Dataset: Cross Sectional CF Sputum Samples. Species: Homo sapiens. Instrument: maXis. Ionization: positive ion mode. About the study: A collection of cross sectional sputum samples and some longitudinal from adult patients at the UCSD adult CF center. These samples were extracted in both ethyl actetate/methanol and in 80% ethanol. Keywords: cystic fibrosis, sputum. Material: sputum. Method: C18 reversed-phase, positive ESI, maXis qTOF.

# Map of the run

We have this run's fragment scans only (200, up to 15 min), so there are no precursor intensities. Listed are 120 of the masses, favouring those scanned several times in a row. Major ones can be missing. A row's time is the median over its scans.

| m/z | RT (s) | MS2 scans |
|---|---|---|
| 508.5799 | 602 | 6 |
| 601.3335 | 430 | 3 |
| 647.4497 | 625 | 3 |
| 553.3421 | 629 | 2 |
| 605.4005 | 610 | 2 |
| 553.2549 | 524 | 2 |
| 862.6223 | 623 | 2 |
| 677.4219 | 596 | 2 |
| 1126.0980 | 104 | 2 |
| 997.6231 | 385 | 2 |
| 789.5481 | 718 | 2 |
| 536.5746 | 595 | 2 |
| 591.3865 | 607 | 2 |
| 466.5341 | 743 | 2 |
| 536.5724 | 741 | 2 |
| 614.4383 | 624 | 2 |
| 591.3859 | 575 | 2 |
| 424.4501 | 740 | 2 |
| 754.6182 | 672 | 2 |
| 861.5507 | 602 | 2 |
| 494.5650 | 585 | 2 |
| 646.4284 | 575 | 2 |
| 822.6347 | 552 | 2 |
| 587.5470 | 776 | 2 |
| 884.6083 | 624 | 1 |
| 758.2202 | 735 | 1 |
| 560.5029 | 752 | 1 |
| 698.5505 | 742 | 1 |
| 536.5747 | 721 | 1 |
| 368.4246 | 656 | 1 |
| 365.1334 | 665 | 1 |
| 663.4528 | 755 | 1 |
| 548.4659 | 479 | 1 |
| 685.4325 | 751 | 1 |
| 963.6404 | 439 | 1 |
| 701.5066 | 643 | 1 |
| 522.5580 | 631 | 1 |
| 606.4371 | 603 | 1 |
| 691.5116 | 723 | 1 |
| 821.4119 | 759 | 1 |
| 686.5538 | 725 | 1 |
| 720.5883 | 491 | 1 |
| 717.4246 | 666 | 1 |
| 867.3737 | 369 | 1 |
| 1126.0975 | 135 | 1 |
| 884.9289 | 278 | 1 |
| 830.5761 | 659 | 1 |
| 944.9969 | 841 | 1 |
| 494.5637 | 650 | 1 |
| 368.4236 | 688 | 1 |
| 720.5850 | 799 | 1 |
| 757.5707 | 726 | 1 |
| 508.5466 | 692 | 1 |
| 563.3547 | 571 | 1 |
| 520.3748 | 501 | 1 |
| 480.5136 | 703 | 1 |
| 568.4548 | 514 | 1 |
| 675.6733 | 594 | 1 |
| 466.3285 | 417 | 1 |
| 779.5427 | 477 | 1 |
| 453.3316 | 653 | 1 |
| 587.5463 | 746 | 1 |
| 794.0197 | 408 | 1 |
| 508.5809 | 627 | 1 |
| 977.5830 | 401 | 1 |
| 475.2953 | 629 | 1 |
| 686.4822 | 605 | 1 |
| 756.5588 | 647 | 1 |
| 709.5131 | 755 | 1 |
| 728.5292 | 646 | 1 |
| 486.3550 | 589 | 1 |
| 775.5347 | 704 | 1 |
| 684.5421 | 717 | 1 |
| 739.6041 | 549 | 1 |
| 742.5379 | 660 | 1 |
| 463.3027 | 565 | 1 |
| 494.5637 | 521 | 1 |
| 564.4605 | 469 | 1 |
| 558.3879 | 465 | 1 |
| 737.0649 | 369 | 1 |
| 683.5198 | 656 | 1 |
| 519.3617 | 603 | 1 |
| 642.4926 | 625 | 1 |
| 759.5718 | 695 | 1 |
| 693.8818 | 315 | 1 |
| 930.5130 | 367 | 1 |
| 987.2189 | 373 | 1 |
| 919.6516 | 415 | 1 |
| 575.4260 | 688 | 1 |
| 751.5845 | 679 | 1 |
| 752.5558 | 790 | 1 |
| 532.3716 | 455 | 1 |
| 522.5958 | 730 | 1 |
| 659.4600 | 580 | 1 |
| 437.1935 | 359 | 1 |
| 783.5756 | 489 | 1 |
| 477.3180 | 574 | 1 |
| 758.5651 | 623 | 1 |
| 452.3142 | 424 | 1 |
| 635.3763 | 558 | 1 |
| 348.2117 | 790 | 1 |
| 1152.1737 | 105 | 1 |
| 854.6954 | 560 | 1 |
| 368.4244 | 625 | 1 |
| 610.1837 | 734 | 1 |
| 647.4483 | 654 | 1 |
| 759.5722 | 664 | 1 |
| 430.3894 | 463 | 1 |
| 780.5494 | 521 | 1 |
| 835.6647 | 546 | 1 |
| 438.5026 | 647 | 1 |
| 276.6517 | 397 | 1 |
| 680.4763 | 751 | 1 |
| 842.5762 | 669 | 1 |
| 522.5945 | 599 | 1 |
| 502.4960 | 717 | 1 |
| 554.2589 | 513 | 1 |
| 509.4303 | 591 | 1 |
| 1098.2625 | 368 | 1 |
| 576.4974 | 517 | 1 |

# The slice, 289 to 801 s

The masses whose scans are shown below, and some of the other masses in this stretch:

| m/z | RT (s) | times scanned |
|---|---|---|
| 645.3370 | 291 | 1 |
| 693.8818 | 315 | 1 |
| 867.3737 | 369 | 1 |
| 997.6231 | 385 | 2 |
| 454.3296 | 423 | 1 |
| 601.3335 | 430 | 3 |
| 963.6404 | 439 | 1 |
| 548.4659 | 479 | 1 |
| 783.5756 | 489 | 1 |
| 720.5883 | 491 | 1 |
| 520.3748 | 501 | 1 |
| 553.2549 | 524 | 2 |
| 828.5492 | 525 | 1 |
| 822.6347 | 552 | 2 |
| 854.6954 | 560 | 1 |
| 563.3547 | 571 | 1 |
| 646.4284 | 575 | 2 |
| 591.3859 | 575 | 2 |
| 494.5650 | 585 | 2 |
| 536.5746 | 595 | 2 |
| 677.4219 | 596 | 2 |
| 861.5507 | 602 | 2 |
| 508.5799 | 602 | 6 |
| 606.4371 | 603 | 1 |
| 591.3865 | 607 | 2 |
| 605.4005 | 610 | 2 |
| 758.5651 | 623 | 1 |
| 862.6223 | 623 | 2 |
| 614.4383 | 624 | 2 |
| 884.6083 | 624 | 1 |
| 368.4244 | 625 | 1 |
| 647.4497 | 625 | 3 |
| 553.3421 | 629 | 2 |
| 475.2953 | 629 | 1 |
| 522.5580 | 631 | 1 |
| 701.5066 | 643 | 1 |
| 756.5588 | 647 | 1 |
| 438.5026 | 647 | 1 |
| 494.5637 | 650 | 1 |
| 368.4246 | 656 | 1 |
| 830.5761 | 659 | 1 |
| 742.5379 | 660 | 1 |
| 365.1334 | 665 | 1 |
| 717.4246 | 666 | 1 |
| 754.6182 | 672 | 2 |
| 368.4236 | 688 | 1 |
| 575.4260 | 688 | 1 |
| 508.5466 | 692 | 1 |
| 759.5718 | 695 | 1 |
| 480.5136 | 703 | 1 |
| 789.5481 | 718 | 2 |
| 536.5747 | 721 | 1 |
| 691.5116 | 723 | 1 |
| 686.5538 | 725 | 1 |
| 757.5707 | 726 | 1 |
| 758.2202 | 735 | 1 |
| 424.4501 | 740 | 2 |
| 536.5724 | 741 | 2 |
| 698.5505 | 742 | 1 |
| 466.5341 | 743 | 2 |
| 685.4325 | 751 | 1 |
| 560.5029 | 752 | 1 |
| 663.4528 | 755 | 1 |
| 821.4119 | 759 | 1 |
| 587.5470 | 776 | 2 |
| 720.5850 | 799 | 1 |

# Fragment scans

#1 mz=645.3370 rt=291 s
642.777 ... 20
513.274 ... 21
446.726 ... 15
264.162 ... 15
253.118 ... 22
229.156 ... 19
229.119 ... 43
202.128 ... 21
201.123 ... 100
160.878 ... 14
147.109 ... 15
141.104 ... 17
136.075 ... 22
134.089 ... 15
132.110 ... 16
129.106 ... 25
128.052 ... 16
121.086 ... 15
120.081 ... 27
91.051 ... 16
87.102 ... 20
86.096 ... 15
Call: Fragments with one fitting formula: 121.086 C5H13O3+, 120.081 C8H10N+, 86.096 C5H12N+. Commonly read as 120.081 (phenylalanine immonium), though other structures fit. No formula scored well. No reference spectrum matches.

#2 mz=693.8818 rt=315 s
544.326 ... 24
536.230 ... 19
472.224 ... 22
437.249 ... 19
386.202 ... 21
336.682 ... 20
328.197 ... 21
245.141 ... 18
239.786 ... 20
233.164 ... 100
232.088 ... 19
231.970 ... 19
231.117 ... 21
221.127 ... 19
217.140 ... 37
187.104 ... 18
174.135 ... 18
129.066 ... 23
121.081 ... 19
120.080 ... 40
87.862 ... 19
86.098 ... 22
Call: Fragments with one fitting formula: 129.066 C5H9N2O2+, 120.080 C8H10N+. Commonly read as 120.080 (phenylalanine immonium), though other structures fit. No formula scored well. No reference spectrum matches.

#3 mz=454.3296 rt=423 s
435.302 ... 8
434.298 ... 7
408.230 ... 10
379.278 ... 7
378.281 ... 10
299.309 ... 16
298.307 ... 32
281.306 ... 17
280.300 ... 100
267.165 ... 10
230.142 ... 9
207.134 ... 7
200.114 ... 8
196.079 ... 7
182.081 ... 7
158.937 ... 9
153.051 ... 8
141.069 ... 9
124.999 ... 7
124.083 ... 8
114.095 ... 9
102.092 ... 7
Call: Fragments with one fitting formula: 141.069 C11H9+, 102.092 C5H12NO+. No formula scored well. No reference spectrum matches.

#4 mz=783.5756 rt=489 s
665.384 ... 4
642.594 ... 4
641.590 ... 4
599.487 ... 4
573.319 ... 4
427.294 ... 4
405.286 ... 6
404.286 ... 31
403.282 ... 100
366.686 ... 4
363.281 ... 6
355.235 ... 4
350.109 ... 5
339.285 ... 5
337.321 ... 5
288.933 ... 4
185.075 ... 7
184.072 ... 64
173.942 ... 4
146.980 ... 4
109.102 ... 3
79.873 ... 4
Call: Tentative composition C44H81NO8P+. What was isolated is the M+1 isotope of that ion. Estimated probability 0.50.

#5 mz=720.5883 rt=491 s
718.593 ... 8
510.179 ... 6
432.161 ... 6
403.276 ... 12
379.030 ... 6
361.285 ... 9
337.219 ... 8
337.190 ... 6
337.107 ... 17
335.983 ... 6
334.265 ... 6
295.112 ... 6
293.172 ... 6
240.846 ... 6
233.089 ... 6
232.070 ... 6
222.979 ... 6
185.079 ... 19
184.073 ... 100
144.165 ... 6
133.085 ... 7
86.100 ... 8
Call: [M+H]+ of PC O-32:0, C40H82NO7P (rule-based lipid annotation). Sum composition; the individual chains are not resolved.
Assigned peaks: 361.285 = C20H42O3P+; 184.073 = C5H15NO4P+

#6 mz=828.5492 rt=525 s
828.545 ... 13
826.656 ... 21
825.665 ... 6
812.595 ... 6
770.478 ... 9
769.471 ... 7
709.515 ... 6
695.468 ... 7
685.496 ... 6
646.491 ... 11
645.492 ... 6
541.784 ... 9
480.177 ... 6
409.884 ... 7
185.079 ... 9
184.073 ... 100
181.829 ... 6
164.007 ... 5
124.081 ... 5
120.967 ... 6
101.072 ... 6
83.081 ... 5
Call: Lipid: PC 40:9 (C48H78NO8P, [M+H]+).
Assigned peaks: 828.545 = C48H79NO8P+ precursor; 770.478 = C44H69NO8P+ (loss of C4H10); 709.515 = C41H74O7P+; 685.496 = C42H70O5P+; 480.177 = C23H31NO8P+; 184.073 = C5H15NO4P+; 120.967 = C2H2O4P+

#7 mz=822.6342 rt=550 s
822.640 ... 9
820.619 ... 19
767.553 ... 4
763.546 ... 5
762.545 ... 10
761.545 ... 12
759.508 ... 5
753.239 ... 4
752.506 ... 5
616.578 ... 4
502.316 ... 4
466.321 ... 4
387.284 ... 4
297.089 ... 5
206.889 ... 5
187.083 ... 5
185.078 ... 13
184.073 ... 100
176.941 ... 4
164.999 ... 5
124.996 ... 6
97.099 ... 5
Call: Lipid: PC O-40:5 (C48H88NO7P, [M+H]+).
Assigned peaks: 822.640 = C48H89NO7P+ precursor; 616.578 = C37H79NO3P+; 184.073 = C5H15NO4P+

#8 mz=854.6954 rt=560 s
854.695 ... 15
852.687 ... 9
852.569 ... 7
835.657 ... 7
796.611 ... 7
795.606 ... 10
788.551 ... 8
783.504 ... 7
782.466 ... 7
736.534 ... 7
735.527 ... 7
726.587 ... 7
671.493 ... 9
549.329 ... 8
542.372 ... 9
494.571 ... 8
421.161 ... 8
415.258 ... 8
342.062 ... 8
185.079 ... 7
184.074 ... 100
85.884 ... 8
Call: ether phosphatidylcholine; PC O-42:3; C50H96NO7P; [M+H]+. Sum composition; the individual chains are not resolved.
Assigned peaks: 854.695 = C50H97NO7P+ precursor; 415.258 = C22H40O5P+; 184.074 = C5H15NO4P+

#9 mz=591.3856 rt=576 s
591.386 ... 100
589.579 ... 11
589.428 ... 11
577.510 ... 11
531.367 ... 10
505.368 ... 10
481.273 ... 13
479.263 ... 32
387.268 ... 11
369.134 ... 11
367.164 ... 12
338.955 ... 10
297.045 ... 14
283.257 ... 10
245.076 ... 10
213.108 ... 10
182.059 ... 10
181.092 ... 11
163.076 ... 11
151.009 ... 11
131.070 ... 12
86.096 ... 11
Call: Neutral losses: C2H4O2 to 531.367. Fragments with one fitting formula: 86.096 C5H12N+. Commonly read as 86.096 (leucine or isoleucine immonium), though other structures fit. No formula scored well. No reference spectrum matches.

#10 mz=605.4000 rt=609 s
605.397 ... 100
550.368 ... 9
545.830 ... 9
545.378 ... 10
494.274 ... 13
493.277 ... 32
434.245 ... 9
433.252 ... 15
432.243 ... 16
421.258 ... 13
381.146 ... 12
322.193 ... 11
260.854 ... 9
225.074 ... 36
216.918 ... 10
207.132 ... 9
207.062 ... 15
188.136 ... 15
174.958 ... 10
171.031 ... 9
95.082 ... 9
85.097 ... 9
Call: Neutral losses: C2H4O2 to 545.378. No formula scored well. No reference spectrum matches.

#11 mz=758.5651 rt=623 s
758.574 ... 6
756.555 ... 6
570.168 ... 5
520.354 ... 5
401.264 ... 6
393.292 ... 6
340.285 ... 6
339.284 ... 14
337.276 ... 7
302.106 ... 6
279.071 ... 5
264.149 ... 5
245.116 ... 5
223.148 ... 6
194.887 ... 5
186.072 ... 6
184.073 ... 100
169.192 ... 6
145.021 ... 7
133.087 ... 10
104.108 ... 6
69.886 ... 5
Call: PC 34:2, C42H80NO8P, [M+H]+; phosphatidylcholine by its class-specific fragments.
Assigned peaks: 758.574 = C42H81NO8P+ precursor; 401.264 = C18H42O7P+; 223.148 = C17H19+; 184.073 = C5H15NO4P+

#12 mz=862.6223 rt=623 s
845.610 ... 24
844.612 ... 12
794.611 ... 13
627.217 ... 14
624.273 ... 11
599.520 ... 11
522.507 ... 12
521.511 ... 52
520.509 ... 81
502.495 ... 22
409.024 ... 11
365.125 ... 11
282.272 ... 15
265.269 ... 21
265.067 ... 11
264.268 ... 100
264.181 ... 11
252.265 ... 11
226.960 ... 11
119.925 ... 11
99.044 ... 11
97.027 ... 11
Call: Likely the lipid Hex2Cer 34:1;O2 (C46H87NO13, [M+H]+).

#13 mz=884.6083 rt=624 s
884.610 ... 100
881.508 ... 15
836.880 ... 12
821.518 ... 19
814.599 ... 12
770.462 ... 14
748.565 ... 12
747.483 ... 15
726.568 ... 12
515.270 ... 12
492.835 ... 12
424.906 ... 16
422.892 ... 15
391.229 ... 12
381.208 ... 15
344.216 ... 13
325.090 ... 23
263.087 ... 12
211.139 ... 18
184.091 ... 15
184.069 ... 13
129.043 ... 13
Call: Elutes with scan 12, and together they fit one molecule, C46H87NO13, as [M+H]+ there and [M+Na]+ here. Likely the lipid Hex2Cer 34:1;O2 (C46H87NO13, [M+Na]+). This ion alone may not settle the call. Estimated probability 0.79.
Assigned peaks: 884.610 = C46H87NNaO13+ precursor; 770.462 = C38H69NNaO13+; 748.565 = C42H79NNaO8+; 747.483 = C37H72NaO13+; 515.270 = C22H43O13+; 263.087 = C21H11+

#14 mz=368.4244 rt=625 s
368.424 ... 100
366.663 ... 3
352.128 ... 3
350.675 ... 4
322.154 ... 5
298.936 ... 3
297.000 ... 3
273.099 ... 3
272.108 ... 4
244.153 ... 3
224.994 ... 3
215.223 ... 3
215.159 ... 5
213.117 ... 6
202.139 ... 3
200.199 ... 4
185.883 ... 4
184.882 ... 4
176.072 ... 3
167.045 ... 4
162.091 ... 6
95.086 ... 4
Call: Tentative composition C25H54N+. This scan alone may not settle the call.

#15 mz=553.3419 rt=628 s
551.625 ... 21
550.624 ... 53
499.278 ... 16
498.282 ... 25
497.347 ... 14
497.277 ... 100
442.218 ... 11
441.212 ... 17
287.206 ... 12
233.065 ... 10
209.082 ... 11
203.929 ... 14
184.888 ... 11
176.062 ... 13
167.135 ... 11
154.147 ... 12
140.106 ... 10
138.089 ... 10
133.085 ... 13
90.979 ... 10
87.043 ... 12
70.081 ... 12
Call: Neutral losses: C4H8 to 497.277. Fragments with one fitting formula: 87.043 C4H7O2+. No formula scored well. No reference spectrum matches.

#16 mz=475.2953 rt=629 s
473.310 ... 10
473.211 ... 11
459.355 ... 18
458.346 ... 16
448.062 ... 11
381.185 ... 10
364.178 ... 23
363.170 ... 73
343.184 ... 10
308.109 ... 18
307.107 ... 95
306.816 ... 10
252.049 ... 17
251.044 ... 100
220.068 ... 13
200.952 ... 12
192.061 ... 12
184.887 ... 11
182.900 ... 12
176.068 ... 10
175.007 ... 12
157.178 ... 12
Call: Tentative composition C28H44O4P+.

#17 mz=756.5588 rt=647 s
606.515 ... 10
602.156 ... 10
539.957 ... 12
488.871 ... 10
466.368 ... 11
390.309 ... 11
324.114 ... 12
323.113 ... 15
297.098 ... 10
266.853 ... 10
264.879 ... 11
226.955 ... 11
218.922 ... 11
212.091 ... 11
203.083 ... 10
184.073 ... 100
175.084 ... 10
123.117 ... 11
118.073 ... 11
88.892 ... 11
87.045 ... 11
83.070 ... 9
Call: A weak lead: PC 34:3, C42H78NO8P, [M+H]+. This scan alone may not settle the call. Estimated probability 0.67.
Assigned peaks: 466.368 = C24H53NO5P+; 212.091 = C10H14NO4+; 203.083 = C9H16O3P+; 184.073 = C5H15NO4P+; 123.117 = C9H15+; 87.045 = C4H7O2+

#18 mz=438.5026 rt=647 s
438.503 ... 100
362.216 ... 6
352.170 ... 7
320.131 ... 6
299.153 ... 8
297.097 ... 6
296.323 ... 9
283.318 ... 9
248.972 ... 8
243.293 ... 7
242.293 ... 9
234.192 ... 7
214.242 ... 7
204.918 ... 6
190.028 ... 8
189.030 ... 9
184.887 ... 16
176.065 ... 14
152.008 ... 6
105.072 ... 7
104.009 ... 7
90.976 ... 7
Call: Tentative composition C30H64N+. This scan alone may not settle the call.

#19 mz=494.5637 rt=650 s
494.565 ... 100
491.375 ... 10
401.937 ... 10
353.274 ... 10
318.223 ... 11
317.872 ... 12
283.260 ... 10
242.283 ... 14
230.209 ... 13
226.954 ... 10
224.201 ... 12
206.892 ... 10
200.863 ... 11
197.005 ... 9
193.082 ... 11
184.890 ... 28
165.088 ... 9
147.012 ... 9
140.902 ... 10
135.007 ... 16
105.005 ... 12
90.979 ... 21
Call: Tentative composition C34H72N+. This scan alone may not settle the call. Much of the strong signal is not assigned to this ion.

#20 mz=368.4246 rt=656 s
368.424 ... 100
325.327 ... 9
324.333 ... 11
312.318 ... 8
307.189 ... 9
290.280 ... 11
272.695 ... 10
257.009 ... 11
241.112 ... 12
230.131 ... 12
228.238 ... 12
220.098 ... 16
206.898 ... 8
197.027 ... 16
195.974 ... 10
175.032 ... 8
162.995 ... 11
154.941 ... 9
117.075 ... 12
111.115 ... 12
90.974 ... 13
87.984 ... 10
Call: Tentative composition C25H54N+. Much of the strong signal is not assigned to this ion.

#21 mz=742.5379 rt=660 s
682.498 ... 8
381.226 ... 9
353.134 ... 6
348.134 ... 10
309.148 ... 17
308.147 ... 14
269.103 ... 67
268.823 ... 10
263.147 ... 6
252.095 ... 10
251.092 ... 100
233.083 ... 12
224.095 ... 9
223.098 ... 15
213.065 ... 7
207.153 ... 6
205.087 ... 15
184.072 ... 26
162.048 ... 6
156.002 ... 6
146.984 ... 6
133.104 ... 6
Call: Tentative composition C41H77NO8P+.
Assigned peaks: 348.134 = C18H23NO4P+; 309.148 = C20H21O3+; 251.092 = C13H15O5+; 233.083 = C16H11NO+•; 205.087 = C12H13O3+; 146.984 = C4H4O4P+

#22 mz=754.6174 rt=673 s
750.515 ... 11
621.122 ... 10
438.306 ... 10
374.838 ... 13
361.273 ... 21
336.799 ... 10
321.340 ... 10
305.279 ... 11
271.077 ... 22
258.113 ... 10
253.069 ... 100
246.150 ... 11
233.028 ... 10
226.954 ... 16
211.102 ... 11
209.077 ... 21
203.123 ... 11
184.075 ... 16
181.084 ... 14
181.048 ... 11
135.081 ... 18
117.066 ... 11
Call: Tentative composition C44H84NO8+. Estimated probability 0.54.
Assigned peaks: 438.306 = C21H44NO8+; 361.273 = C23H37O3+; 258.113 = C15H16NO3+; 253.069 = C12H13O6+; 246.150 = C15H20NO2+; 233.028 = C8H9O8+; 181.048 = C9H9O4+; 135.081 = C9H11O+

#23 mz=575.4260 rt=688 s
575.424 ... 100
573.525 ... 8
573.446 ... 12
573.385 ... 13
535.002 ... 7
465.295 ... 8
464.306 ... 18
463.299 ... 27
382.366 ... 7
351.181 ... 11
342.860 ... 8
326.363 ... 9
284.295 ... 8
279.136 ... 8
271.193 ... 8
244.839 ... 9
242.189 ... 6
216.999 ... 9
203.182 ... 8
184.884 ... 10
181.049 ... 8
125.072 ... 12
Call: Tentative composition C33H60NaO6+. This scan alone may not settle the call.

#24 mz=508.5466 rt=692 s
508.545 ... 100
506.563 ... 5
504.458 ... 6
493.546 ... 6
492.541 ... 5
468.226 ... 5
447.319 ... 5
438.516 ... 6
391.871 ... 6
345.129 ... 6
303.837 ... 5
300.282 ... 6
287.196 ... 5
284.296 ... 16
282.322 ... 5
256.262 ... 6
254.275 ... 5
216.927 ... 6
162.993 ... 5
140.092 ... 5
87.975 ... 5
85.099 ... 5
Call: Tentative composition C34H70NO+. This scan alone may not settle the call.

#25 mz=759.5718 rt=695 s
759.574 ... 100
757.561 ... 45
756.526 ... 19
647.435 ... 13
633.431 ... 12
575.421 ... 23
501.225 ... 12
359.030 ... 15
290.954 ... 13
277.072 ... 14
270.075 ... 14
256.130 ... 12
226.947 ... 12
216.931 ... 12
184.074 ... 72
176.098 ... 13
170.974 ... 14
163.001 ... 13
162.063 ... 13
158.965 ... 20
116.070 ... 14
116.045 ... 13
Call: Tentative composition C42H81NO8P+. What was isolated is the M+1 isotope of that ion.

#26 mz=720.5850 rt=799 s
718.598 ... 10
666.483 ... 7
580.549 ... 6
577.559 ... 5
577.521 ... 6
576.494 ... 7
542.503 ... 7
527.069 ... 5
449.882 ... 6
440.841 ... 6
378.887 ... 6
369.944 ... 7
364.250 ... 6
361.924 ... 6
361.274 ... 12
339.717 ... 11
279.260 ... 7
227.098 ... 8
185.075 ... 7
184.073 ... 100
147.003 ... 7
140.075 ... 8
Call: [M+H]+ of PC O-32:0, C40H82NO7P (rule-based lipid annotation).
Assigned peaks: 577.559 = C38H73O3+; 577.521 = C37H69O4+; 364.250 = C21H34NO4+; 361.274 = C23H37O3+; 184.073 = C5H15NO4P+

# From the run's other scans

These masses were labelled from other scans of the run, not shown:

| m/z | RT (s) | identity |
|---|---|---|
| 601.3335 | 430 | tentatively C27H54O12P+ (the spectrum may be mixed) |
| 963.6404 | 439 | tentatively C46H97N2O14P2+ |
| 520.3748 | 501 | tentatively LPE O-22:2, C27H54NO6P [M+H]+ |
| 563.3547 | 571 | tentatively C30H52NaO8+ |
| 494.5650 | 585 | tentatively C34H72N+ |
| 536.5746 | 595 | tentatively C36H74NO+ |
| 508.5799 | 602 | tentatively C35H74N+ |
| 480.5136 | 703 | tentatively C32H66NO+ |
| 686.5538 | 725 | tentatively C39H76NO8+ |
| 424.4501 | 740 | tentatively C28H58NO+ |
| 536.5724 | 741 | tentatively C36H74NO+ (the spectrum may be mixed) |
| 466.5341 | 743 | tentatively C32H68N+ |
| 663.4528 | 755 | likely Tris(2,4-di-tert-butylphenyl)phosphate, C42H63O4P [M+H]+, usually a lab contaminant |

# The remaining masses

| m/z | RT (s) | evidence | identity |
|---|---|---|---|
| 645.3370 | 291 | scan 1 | unlabelled |
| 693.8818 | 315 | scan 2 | unlabelled |
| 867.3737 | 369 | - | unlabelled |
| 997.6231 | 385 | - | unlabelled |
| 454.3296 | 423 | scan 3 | unlabelled |
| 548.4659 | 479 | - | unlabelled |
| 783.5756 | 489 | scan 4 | perhaps an isotope peak of C44H81NO8P+ |
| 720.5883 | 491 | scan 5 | PC O-32:0, C40H82NO7P [M+H]+ |
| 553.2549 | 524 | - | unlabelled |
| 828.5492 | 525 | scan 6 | PC 40:9, C48H78NO8P [M+H]+ |
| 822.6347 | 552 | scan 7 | PC O-40:5, C48H88NO7P [M+H]+ |
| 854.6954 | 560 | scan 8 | PC O-42:3, C50H96NO7P [M+H]+ |
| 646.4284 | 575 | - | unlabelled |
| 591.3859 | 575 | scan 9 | unlabelled |
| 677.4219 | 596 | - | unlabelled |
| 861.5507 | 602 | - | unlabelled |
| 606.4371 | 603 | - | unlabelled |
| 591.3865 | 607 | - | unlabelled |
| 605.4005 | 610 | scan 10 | unlabelled |
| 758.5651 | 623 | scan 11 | PC 34:2, C42H80NO8P [M+H]+ |
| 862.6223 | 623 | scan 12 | likely Hex2Cer 34:1;O2, C46H87NO13 [M+H]+ |
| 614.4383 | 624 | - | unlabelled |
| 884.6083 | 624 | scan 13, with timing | probably [M+Na]+ of the molecule that gives 862.6223 (likely Hex2Cer 34:1;O2) |
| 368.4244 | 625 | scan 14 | tentatively C25H54N+ |
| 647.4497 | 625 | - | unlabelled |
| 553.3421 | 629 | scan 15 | unlabelled |
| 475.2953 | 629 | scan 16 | tentatively C28H44O4P+ |
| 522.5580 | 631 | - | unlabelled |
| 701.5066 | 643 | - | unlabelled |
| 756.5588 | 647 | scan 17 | tentatively PC 34:3, C42H78NO8P [M+H]+ |
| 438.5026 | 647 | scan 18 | tentatively C30H64N+ |
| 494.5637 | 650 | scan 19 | tentatively C34H72N+ (the spectrum may be mixed) |
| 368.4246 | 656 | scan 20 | tentatively C25H54N+ (the spectrum may be mixed) |
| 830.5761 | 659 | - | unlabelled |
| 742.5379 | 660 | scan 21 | tentatively C41H77NO8P+ |
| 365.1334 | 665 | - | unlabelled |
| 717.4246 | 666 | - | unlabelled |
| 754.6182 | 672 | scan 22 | tentatively C44H84NO8+ |
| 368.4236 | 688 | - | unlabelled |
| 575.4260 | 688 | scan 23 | tentatively C33H60NaO6+ |
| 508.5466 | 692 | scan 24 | tentatively C34H70NO+ |
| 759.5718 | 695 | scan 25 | perhaps an isotope peak of C42H81NO8P+ |
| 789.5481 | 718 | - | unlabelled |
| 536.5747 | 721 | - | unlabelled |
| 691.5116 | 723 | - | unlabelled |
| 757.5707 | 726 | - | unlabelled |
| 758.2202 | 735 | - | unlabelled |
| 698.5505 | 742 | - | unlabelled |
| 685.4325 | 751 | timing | probably [M+Na]+ of the molecule that gives 663.4528 (likely Tris(2,4-di-tert-butylphenyl)phosphate), usually a lab contaminant |
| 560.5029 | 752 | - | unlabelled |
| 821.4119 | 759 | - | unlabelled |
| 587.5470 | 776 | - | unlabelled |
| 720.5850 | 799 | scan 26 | PC O-32:0, C40H82NO7P [M+H]+ |

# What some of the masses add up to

- At 623 s, 2 masses probably come from one molecule, likely Hex2Cer 34:1;O2 (C46H87NO13): 862.6223 [M+H]+ and 884.6083 [M+Na]+.
- At 755 s, 2 masses probably come from one molecule, likely Tris(2,4-di-tert-butylphenyl)phosphate (C42H63O4P), usually a lab contaminant: 663.4528 [M+H]+ and 685.4325 [M+Na]+.